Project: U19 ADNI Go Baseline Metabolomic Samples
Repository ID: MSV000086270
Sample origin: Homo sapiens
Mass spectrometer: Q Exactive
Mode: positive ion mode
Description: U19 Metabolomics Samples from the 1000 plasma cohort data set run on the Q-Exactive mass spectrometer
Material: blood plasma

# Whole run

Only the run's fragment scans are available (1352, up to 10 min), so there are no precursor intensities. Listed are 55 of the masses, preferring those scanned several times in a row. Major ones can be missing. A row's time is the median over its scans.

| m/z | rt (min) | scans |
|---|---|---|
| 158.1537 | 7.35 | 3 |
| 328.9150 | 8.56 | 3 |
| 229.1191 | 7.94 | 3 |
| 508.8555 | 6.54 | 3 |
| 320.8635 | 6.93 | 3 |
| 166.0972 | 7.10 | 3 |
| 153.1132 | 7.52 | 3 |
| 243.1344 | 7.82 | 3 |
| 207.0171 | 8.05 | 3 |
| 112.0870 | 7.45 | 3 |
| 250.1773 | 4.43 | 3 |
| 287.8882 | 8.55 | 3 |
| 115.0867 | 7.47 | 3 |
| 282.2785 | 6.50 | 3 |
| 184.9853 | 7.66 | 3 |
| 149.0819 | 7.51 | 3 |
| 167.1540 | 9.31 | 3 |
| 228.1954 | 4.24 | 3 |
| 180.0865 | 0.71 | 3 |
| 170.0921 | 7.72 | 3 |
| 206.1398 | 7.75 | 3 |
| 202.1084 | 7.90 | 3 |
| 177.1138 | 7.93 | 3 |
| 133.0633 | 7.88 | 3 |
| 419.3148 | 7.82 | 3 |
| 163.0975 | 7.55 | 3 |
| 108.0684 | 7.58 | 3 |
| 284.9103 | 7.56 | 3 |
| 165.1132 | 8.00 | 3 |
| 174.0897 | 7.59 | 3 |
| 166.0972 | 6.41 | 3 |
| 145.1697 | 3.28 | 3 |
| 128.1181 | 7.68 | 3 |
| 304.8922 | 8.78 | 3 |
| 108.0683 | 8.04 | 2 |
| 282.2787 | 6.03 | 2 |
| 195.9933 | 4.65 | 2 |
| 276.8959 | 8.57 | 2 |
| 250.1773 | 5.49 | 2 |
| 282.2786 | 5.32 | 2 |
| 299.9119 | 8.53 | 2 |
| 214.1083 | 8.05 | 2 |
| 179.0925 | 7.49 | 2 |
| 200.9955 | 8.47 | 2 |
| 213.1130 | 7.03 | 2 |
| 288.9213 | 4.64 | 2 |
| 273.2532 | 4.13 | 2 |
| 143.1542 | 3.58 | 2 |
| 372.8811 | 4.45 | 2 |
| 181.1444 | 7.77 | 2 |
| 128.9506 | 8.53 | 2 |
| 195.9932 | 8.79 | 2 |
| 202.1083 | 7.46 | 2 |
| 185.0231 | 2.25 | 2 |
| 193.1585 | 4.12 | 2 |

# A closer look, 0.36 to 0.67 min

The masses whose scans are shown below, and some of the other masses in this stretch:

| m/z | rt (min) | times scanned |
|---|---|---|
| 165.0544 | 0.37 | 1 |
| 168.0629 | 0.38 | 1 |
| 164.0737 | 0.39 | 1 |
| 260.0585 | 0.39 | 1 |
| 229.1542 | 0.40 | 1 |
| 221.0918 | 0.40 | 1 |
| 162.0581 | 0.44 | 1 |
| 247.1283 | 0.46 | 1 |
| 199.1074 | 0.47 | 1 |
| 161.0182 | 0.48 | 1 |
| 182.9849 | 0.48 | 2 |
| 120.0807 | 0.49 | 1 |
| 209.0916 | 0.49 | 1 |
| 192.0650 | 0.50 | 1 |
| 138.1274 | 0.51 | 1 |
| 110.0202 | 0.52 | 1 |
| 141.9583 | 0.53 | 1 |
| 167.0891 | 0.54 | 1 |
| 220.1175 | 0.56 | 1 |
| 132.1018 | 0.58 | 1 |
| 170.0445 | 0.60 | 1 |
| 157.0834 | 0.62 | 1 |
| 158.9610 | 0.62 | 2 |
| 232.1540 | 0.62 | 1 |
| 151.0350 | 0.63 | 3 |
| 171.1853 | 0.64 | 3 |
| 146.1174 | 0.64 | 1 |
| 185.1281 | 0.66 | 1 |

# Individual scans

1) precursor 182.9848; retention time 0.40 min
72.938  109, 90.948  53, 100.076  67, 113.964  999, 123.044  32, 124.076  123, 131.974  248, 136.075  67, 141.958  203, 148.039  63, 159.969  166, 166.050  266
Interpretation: Reads as inorganic or metal-containing ion. Estimated probability 0.80.

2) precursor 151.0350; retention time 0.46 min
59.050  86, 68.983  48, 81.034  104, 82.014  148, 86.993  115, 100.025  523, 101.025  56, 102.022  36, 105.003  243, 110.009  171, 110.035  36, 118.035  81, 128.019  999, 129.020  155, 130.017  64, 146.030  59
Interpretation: Reads as magnesium adduct ion (MgC5H7N2O2+). Estimated probability 0.79.

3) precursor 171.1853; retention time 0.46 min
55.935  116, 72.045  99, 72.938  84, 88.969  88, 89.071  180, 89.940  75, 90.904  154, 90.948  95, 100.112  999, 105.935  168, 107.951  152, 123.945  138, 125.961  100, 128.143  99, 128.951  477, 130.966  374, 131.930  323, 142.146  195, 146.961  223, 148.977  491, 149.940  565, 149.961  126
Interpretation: C10H23N2+; most likely C10H22N2 as [M+H]+. No structure assigned. Much of the strong signal is not assigned to this ion.

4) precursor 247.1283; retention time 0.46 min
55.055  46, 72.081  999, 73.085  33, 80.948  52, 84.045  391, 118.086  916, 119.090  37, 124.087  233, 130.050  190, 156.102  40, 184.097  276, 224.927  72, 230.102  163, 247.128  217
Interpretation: Tentatively gamma-glutamylvaline, CC(C)C(NC(=O)CCC(N)C(=O)O)C(=O)O (C10H18N2O5, [M+H]+). Estimated probability 0.70.
Ranked candidates for C10H18N2O5 [M+H]+:
  0.70 gamma-glutamylvaline, CC(C)C(NC(=O)CCC(N)C(=O)O)C(=O)O
  0.04 2-amino-5-[[(1S)-1-carboxybutyl]amino]-5-oxopentanoic acid, CCCC(NC(=O)CCC(N)C(=O)O)C(=O)O
  0.26 something else
Annotated peaks:
  247.128 precursor
  230.102 C10H16NO5+ (NH3 lost)
  184.097 C9H14NO3+ (CH5NO2 lost)
  156.102 C8H14NO2+ (C2H5NO3 lost)
  130.050 C5H8NO3+
  118.086 C5H12NO2+
  84.045 C4H6NO+
  72.081 C4H10N+
  55.055 C4H7+

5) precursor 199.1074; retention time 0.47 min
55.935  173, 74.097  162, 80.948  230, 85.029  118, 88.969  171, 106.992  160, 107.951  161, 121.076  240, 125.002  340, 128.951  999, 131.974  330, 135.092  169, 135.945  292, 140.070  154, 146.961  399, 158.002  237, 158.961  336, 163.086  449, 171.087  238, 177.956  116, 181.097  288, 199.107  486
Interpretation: C9H15N2O3+; most likely C9H14N2O3 as [M+H]+. No structure assigned. Much of the strong signal is not assigned to this ion.

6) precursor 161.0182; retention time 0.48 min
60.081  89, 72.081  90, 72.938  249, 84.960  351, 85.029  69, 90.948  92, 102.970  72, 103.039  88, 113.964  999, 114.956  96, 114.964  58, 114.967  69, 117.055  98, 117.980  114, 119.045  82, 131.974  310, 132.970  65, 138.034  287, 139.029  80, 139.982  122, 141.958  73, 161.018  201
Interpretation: Reads as inorganic or metal-containing ion. Estimated probability 0.80.

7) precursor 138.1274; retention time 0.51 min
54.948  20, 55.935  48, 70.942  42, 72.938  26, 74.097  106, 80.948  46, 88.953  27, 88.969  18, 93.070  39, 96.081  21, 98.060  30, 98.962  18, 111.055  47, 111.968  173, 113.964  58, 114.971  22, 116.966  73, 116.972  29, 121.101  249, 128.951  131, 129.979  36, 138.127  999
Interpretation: Composition C9H16N+; not identified further.

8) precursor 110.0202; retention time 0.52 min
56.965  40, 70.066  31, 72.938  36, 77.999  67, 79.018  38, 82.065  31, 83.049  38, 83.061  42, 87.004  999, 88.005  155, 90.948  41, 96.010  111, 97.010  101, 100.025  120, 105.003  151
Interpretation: Reads as inorganic or metal-containing ion. Estimated probability 0.91.

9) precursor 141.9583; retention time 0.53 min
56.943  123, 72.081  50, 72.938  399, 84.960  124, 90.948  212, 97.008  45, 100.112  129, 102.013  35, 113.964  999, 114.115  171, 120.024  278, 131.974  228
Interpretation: Reads as inorganic or metal-containing ion. Estimated probability 0.80.

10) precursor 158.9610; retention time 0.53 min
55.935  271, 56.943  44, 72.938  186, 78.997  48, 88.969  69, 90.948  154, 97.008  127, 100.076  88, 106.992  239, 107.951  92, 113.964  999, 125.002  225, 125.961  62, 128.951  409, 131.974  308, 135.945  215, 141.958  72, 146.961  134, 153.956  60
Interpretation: Reads as inorganic or metal-containing ion. Estimated probability 0.80.

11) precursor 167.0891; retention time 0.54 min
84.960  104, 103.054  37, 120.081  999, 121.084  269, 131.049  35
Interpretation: [M+H]+ of C9H11NO2, probably Phenylalanine, NC(Cc1ccccc1)C(=O)O. The selected precursor is its M+1 isotope peak. Estimated probability 0.78.

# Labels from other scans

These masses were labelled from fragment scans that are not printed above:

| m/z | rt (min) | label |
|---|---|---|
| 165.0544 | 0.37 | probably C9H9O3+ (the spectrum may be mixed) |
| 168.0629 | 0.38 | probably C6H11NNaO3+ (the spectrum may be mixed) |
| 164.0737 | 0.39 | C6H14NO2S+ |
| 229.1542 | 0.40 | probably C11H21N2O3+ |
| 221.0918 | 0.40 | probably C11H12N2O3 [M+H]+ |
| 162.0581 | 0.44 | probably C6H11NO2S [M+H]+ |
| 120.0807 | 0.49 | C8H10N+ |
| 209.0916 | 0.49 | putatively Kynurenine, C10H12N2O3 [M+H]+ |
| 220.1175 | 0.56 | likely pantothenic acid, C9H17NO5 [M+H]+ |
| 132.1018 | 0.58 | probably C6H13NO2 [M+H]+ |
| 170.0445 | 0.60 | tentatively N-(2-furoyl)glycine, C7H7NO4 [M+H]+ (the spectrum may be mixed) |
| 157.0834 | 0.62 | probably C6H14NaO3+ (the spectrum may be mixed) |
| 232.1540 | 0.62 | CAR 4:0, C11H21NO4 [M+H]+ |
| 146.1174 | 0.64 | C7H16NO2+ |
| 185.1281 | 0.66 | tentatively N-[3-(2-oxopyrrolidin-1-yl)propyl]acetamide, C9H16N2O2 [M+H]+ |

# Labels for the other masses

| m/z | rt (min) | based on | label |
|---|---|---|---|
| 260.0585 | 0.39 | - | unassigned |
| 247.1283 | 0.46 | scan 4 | tentatively gamma-glutamylvaline, C10H18N2O5 [M+H]+ |
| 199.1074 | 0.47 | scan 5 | probably C9H14N2O3 [M+H]+ (the spectrum may be mixed) |
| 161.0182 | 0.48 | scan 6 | probably an inorganic or metal-containing ion |
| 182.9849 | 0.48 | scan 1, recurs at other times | probably an inorganic or metal-containing ion (perhaps background, or a peak's tail) |
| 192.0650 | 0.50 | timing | probably [M+H-NH3]+ of the molecule that gives 209.0916 (putatively Kynurenine) |
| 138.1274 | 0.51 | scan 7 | probably C9H16N+ |
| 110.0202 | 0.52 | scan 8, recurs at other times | probably an inorganic or metal-containing ion (perhaps background, or a peak's tail) |
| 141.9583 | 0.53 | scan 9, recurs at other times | probably an inorganic or metal-containing ion (perhaps background, or a peak's tail) |
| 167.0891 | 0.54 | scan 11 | perhaps an isotope peak of C9H12NO2+ |
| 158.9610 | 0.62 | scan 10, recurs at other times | probably an inorganic or metal-containing ion (perhaps background, or a peak's tail) |
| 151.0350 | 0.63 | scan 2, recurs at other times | probably a magnesium adduct ion (perhaps background, or a peak's tail) |
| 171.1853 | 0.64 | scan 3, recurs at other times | probably C10H22N2 [M+H]+ (the spectrum may be mixed) (perhaps background, or a peak's tail) |

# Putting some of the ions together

- At 0.49 min, 2 masses probably come from one molecule, putatively Kynurenine (C10H12N2O3): 209.0916 [M+H]+ and 192.0650 [M+H-NH3]+.